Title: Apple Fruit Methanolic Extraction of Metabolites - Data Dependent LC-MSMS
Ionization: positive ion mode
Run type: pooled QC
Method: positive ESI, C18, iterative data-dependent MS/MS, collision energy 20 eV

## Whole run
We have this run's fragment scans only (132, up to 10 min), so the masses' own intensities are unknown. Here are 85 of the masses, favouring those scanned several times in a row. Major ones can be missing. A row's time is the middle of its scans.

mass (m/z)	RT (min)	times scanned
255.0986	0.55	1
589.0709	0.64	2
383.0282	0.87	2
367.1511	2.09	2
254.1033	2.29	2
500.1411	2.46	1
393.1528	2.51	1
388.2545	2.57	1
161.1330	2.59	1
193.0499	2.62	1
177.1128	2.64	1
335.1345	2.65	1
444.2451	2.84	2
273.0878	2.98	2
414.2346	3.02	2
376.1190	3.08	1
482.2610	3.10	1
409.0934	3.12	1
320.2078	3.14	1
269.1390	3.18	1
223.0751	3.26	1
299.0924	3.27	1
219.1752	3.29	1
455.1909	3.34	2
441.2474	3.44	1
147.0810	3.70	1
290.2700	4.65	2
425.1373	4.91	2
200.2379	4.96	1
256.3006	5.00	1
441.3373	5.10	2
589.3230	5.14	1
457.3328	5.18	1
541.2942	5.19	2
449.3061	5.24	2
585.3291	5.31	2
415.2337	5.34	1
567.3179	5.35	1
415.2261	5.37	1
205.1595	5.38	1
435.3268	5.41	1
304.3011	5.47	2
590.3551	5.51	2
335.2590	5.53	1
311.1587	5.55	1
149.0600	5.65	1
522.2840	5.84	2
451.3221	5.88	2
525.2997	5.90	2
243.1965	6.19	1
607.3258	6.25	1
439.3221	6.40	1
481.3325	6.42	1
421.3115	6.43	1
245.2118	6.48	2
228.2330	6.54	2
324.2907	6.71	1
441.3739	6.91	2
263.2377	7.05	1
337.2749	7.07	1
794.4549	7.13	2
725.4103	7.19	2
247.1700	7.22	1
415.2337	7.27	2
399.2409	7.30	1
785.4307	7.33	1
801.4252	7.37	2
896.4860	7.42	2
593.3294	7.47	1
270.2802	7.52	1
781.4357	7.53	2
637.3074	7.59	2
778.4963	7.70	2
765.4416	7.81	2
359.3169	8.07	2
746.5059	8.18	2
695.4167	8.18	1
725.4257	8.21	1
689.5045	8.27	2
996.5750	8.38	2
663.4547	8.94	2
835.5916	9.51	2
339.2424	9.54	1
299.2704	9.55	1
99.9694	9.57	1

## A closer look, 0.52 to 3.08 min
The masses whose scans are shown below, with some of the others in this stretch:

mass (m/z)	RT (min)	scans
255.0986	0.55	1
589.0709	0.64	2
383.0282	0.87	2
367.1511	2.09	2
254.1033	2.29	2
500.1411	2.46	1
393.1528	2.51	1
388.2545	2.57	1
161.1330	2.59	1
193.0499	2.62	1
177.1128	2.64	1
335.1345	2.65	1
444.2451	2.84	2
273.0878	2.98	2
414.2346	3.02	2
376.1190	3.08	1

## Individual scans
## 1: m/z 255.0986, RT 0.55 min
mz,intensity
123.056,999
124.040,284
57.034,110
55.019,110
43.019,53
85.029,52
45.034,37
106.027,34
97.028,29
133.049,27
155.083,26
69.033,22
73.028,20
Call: C11H15N2O5, [M]+: Nicotinamide riboside or an isomer (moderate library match). NC(=O)c1ccc[n+](C2OC(CO)C(O)C2O)c1. Belongs to Organooxygen compounds.
Peaks: m/z 55.019 C3H3O+; m/z 57.034 C3H5O+; m/z 69.033 C4H5O+; m/z 73.028 C3H5O2+; m/z 85.029 C4H5O2+; m/z 97.028 C5H5O2+; m/z 123.056 C6H7N2O+; m/z 133.049 C5H9O4+

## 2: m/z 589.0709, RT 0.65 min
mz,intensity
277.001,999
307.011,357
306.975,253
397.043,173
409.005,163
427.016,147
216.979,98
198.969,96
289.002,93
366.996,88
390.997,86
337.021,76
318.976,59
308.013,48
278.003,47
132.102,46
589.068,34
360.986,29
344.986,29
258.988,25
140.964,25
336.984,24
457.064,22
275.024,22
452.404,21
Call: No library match. No confident formula. Precursor loses C6H10O5 to 427.016, C6H12O6 to 409.005.

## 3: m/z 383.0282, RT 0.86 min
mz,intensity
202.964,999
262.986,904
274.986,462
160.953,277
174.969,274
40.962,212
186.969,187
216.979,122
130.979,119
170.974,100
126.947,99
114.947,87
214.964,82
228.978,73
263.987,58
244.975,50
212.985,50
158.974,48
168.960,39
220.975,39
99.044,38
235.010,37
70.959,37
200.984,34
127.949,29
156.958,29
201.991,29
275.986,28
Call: Reads as inorganic or metal-containing ion.

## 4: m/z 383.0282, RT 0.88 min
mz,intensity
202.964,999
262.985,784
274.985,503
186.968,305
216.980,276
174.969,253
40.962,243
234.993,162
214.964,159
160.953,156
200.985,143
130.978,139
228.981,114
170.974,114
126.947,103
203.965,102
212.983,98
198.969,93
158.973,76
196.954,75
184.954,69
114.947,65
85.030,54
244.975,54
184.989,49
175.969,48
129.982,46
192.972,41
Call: Reads as inorganic or metal-containing ion.

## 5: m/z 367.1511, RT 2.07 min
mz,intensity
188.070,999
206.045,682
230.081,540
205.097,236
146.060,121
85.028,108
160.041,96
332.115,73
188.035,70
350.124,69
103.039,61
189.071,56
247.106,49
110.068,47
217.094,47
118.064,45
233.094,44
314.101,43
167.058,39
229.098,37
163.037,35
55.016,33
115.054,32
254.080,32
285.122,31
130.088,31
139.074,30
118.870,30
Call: Best ion formula, uncertain: C17H23N2O7+.
Peaks: m/z 85.028 C4H5O2+; m/z 103.039 C4H7O3+; m/z 146.060 C9H8NO+; m/z 188.035 C10H6NO3+; m/z 188.070 C11H10NO2+; m/z 205.097 C11H13N2O2+; m/z 206.045 C10H8NO4+; m/z 230.081 C13H12NO3+; m/z 314.101 C17H16NO5+ (2 H2O + NH3 lost); m/z 332.115 C17H18NO6+ (H2O + NH3 lost); m/z 350.124 C17H20NO7+ (NH3 lost)

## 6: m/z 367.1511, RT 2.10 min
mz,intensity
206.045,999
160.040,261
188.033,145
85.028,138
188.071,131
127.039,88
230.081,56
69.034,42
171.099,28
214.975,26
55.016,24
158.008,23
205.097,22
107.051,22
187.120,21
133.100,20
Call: Best ion formula, uncertain: C17H23N2O7+. A better scan would help confirm this.
Peaks: m/z 69.034 C4H5O+; m/z 127.039 C6H7O3+; m/z 160.040 C9H6NO2+; m/z 188.071 C11H10NO2+; m/z 206.045 C10H8NO4+; m/z 230.081 C13H12NO3+

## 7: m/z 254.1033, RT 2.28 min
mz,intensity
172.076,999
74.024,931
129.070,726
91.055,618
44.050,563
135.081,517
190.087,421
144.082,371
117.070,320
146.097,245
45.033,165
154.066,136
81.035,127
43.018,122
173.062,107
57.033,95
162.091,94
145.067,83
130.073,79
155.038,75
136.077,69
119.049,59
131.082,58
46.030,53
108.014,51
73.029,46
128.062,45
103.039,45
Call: C12H16NO5+; most likely C12H15NO5 as [M+H]+. No structure assigned.
Peaks: m/z 43.018 C2H3O+; m/z 44.050 C2H6N+; m/z 45.033 C2H5O+; m/z 57.033 C3H5O+; m/z 73.029 C3H5O2+; m/z 74.024 C2H4NO2+; m/z 91.055 C7H7+; m/z 103.039 C4H7O3+; m/z 117.070 C9H9+; m/z 119.049 C8H7O+; m/z 129.070 C10H9+; m/z 135.081 C9H11O+; m/z 144.082 C10H10N+; m/z 146.097 C10H12N+; m/z 154.066 C11H8N+; m/z 162.091 C10H12NO+ (C2H4O4 lost); m/z 172.076 C11H10NO+; m/z 190.087 C11H12NO2+ (CH2O2 + H2O lost)

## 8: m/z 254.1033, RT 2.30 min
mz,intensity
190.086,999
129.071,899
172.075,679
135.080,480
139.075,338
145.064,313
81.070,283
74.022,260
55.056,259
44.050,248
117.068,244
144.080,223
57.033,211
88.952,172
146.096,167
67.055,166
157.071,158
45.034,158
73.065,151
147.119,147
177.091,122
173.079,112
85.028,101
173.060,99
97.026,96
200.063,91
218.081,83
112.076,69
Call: Best ion formula, uncertain: C12H16NO5+.
Peaks: m/z 44.050 C2H6N+; m/z 45.034 C2H5O+; m/z 57.033 C3H5O+; m/z 67.055 C5H7+; m/z 73.065 C4H9O+; m/z 81.070 C6H9+; m/z 85.028 C4H5O2+; m/z 112.076 C6H10NO+; m/z 129.071 C10H9+; m/z 135.080 C9H11O+; m/z 139.075 C8H11O2+; m/z 144.080 C10H10N+; m/z 146.096 C10H12N+; m/z 172.075 C11H10NO+; m/z 173.060 C11H9O2+; m/z 177.091 C11H13O2+ (CH3NO3 lost); m/z 190.086 C11H12NO2+ (CH2O2 + H2O lost); m/z 218.081 C12H12NO3+ (2 H2O lost)
Ranked candidates for C12H15NO5 [M+H]+: 2-[3-(4-amino-1,2-dihydroxy-4-oxobutyl)phenyl]acetic acid, NC(=O)CC(O)C(O)c1cccc(CC(=O)O)c1 15%; 4-amino-2-benzyl-2-hydroxypentanedioic acid, NC(CC(O)(Cc1ccccc1)C(=O)O)C(=O)O 9%; 6-hydroxy-6-(2-nitrophenyl)hexanoic acid, O=C(O)CCCCC(O)c1ccccc1[N+](=O)[O-] 5%; other 71%

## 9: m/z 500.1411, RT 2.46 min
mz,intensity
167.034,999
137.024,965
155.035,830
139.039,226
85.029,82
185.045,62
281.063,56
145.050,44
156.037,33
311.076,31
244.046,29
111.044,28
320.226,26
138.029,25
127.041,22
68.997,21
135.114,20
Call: C21H26NO13+; most likely C21H22O13 as [M+NH4]+. No structure assigned.
Peaks: m/z 85.029 C4H5O2+; m/z 137.024 C7H5O3+; m/z 139.039 C7H7O3+; m/z 145.050 C6H9O4+; m/z 155.035 C7H7O4+; m/z 167.034 C8H7O4+; m/z 185.045 C8H9O5+
Ranked candidates for C21H22O13 [M+NH4]+: O=C(O)Cc1c(O)cc(OC2OC(CO)C(O)C(O)C2O)cc1OC(=O)c1ccc(O)c(O)c1 7%; O=C(O)Cc1c(O)cc(O)cc1OC1OC(COC(=O)c2ccc(O)c(O)c2)C(O)C(O)C1O (in silico) 4%; other 89%

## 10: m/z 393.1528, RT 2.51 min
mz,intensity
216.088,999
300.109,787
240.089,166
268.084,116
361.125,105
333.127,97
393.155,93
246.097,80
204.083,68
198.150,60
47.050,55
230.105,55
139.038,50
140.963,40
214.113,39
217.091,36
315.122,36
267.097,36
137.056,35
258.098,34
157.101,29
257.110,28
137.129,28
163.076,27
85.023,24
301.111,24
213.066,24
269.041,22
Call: [M+H]+ of C16H20N6O6; best candidate, uncertain: COC(=O)NC(C(=O)OC)C(O)Cc1c(C)nc2n(C)c3nc[nH]c3c(=O)n12. Class: Carboxylic acids and derivatives.
Peaks: m/z 139.038 C7H7O3+; m/z 240.089 C12H10N5O+; m/z 246.097 C10H16NO6+; m/z 268.084 C13H10N5O2+; m/z 300.109 C14H14N5O3+ (C2H7NO3 lost); m/z 361.125 C15H17N6O5+ (CH4O lost); m/z 393.155 C16H21N6O6+ precursor
Ranked candidates for C16H20N6O6 [M+H]+: COC(=O)NC(C(=O)OC)C(O)Cc1c(C)nc2n(C)c3nc[nH]c3c(=O)n12 64%; COC(=O)NC(CC(O)c1c(C)nc2n(C)c3nc[nH]c3c(=O)n12)C(=O)OC (in silico) 3%; other 33%

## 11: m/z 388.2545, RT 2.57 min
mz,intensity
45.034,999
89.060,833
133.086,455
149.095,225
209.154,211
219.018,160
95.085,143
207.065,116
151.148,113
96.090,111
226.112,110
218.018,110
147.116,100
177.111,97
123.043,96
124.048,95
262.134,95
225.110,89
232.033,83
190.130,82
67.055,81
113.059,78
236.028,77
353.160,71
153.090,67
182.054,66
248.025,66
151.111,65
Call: Likely Octaethylene glycol, OCCOCCOCCOCCOCCOCCOCCOCCO (C16H34O9, [M+NH4]+).
Peaks: m/z 45.034 C2H5O+; m/z 67.055 C5H7+; m/z 89.060 C4H9O2+ (*CCOCCO); m/z 95.085 C7H11+; m/z 113.059 C6H9O2+; m/z 133.086 C6H13O3+ (*CCOCCOCCO); m/z 151.111 C10H15O+; m/z 151.148 C11H19+; m/z 153.090 C9H13O2+; m/z 209.154 C13H21O2+
Ranked candidates for C16H34O9 [M+NH4]+: Octaethylene glycol, OCCOCCOCCOCCOCCOCCOCCOCCO 81%; other 19%

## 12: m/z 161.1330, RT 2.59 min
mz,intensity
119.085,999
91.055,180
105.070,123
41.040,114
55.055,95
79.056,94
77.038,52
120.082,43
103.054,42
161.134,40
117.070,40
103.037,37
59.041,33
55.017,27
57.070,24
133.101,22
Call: Composition C12H17+; not identified further. Class: Benzene and substituted derivatives.
Peaks: m/z 55.055 C4H7+; m/z 91.055 C7H7+ (C5H10 lost); m/z 103.054 C8H7+ (C4H10 lost); m/z 105.070 C8H9+ (C4H8 lost); m/z 119.085 C9H11+ (C3H6 lost); m/z 161.134 C12H17+ precursor
Ranked candidates: 1-[4-(2-methylpropyl)phenyl]ethan-1-ol, CC(C)Cc1ccc(C(C)O)cc1 as [M+H-H2O]+ 37%; 1-ethenyl-4-(2-methylpropyl)benzene, C=Cc1ccc(CC(C)C)cc1 as [M+H]+ 3%; other 60%

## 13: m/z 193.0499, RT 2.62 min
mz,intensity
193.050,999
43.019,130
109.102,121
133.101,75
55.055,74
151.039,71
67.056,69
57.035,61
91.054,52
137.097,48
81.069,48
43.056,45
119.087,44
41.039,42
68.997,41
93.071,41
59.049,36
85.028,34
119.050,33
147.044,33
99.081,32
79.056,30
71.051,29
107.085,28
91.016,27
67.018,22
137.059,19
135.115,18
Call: Composition C10H9O4+; not identified further.

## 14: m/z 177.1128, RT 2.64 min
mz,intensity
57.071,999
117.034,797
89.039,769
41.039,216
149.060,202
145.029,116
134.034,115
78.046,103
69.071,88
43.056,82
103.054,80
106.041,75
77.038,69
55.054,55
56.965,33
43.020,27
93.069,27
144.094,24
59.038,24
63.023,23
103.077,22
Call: C8H17O4+; most likely C8H16O4 as [M+H]+. No structure assigned.
Peaks: m/z 41.039 C3H5+; m/z 55.054 C4H7+; m/z 57.071 C4H9+; m/z 69.071 C5H9+; m/z 77.038 C6H5+; m/z 78.046 C6H6+•; m/z 89.039 C7H5+
Ranked candidates for C8H16O4 [M+H]+: 1,3-dihydroxypropan-2-yl 3-methylbutanoate, CC(C)CC(=O)OC(CO)CO 18%; 1,3-dihydroxypropan-2-yl 2-methylbutanoate, CCC(C)C(=O)OC(CO)CO 9%; 2,3-dihydroxypropyl 2-methylbutanoate, CCC(C)C(=O)OCC(O)CO 4%; 3-(3-methylbutyryl)-glycerol, CC(C)CC(=O)OCC(O)CO 3%; other 66%

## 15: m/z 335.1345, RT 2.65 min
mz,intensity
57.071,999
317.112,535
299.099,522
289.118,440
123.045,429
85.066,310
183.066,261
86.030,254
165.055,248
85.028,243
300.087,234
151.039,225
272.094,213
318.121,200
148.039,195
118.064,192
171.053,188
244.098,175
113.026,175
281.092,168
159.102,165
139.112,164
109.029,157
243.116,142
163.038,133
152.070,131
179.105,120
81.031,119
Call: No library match. No confident formula. Precursor loses C6H8O6 to 159.102. Low-mass fragments fit 123.045 C7H7O2+, 109.029 C6H5O2+, 85.066 C5H9O+, 85.028 C4H5O2+, 57.071 C4H9+.

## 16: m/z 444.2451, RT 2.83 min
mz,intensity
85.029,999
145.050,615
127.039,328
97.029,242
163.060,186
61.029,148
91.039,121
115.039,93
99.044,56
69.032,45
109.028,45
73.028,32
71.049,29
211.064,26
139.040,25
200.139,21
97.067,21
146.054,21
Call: C18H38NO11+; most likely C18H34O11 as [M+NH4]+. No structure assigned. Class: Fatty Acyls.
Peaks: m/z 61.029 C2H5O2+; m/z 85.029 C4H5O2+; m/z 91.039 C3H7O3+; m/z 97.029 C5H5O2+; m/z 99.044 C5H7O2+; m/z 115.039 C5H7O3+; m/z 127.039 C6H7O3+; m/z 145.050 C6H9O4+; m/z 163.060 C6H11O5+
Ranked candidates for C18H34O11 [M+NH4]+: CCCCCCOC1OC(CO)C(OC2OC(CO)C(O)C(O)C2O)C(O)C1O 25%; CCCCCCOC1OC(COC2OC(CO)C(O)C(O)C2O)C(O)C(O)C1O 4%; other 71%

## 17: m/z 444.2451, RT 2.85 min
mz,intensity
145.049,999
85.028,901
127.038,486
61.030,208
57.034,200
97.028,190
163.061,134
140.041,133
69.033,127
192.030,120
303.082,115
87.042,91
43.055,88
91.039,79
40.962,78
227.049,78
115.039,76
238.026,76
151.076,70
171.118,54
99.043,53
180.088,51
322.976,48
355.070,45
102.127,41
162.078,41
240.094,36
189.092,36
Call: C18H38NO11+; most likely C18H34O11 as [M+NH4]+. No structure assigned. Class: Fatty Acyls.
Peaks: m/z 43.055 C3H7+; m/z 57.034 C3H5O+; m/z 61.030 C2H5O2+; m/z 69.033 C4H5O+; m/z 85.028 C4H5O2+; m/z 91.039 C3H7O3+; m/z 97.028 C5H5O2+; m/z 115.039 C5H7O3+; m/z 145.049 C6H9O4+; m/z 151.076 C9H11O2+; m/z 163.061 C6H11O5+; m/z 171.118 C13H15+; m/z 180.088 C6H14NO5+; m/z 192.030 C9H6NO4+
Ranked candidates for C18H34O11 [M+NH4]+: CCCCCCOC1OC(CO)C(OC2OC(CO)C(O)C(O)C2O)C(O)C1O 25%; CCCCCCOC1OC(COC2OC(CO)C(O)C(O)C2O)C(O)C(O)C1O 4%; other 71%

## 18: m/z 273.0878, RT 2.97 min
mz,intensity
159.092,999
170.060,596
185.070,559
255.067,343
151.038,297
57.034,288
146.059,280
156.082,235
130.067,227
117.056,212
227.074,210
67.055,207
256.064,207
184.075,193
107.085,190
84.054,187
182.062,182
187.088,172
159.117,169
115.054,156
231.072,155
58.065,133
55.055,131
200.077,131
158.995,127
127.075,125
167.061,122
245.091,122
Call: C14H13N2O4+; most likely C14H12N2O4 as [M+H]+. No structure assigned.

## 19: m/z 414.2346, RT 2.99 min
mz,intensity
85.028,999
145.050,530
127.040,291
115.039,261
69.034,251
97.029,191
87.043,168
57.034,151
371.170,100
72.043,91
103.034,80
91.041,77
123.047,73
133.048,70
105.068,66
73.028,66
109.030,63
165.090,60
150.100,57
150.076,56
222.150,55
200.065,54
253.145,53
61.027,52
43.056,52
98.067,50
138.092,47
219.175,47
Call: Tentatively hexyl 6-O-pentopyranosylhexopyranoside, CCCCCCOC1OC(COC2OCC(O)C(O)C2O)C(O)C(O)C1O or a related isomer (C17H32O10, [M+NH4]+). Class: Fatty Acyls.
Peaks: m/z 57.034 C3H5O+; m/z 69.034 C4H5O+; m/z 73.028 C3H5O2+; m/z 85.028 C4H5O2+; m/z 97.029 C5H5O2+; m/z 115.039 C5H7O3+; m/z 145.050 C6H9O4+; m/z 150.076 C5H12NO4+; m/z 219.175 C15H23O+; m/z 222.150 C13H20NO2+; m/z 253.145 C14H21O4+

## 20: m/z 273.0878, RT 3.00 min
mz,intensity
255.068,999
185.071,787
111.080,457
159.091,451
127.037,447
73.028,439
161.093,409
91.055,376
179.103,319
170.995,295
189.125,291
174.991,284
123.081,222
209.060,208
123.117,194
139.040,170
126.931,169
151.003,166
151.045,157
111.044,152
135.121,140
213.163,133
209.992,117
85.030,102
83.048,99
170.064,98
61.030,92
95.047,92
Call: Best ion formula, uncertain: C14H13N2O4+. A better scan would help confirm this.

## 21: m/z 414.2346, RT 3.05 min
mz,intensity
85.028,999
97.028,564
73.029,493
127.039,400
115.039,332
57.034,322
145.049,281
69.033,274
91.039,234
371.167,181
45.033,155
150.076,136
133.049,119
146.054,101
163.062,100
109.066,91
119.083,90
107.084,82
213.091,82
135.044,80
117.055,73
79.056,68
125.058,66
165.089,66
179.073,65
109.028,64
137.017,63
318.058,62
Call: Tentatively hexyl 6-O-pentopyranosylhexopyranoside, CCCCCCOC1OC(COC2OCC(O)C(O)C2O)C(O)C(O)C1O or a related isomer (C17H32O10, [M+NH4]+). Class: Fatty Acyls.
Peaks: m/z 45.033 C2H5O+; m/z 57.034 C3H5O+; m/z 69.033 C4H5O+; m/z 73.029 C3H5O2+; m/z 85.028 C4H5O2+; m/z 91.039 C3H7O3+; m/z 97.028 C5H5O2+; m/z 109.028 C6H5O2+; m/z 109.066 C7H9O+; m/z 115.039 C5H7O3+; m/z 117.055 C5H9O3+; m/z 127.039 C6H7O3+; m/z 133.049 C5H9O4+; m/z 135.044 C8H7O2+; m/z 150.076 C5H12NO4+; m/z 213.091 C14H13O2+

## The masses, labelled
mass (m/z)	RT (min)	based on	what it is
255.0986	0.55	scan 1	tentatively Nicotinamide riboside or an isomer, C11H15N2O5 [M]+
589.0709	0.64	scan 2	unknown
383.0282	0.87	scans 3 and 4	probably an inorganic or metal-containing ion
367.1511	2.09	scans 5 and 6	tentatively C17H23N2O7+
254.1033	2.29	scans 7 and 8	probably C12H15NO5 [M+H]+
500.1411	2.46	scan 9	probably C21H22O13 [M+NH4]+
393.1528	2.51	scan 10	tentatively COC(=O)NC(C(=O)OC)C(O)Cc1c(C)nc2n(C)c3nc[nH]c3c(=O)n12, C16H20N6O6 [M+H]+
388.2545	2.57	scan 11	likely Octaethylene glycol, C16H34O9 [M+NH4]+, usually a lab contaminant
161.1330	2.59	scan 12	C12H17+
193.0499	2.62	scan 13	probably C10H9O4+
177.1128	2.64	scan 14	probably C8H16O4 [M+H]+
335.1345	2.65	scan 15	unknown
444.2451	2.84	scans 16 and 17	probably C18H34O11 [M+NH4]+
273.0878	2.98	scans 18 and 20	probably C14H12N2O4 [M+H]+
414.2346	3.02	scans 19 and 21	tentatively hexyl 6-O-pentopyranosylhexopyranoside or an isomer, C17H32O10 [M+NH4]+
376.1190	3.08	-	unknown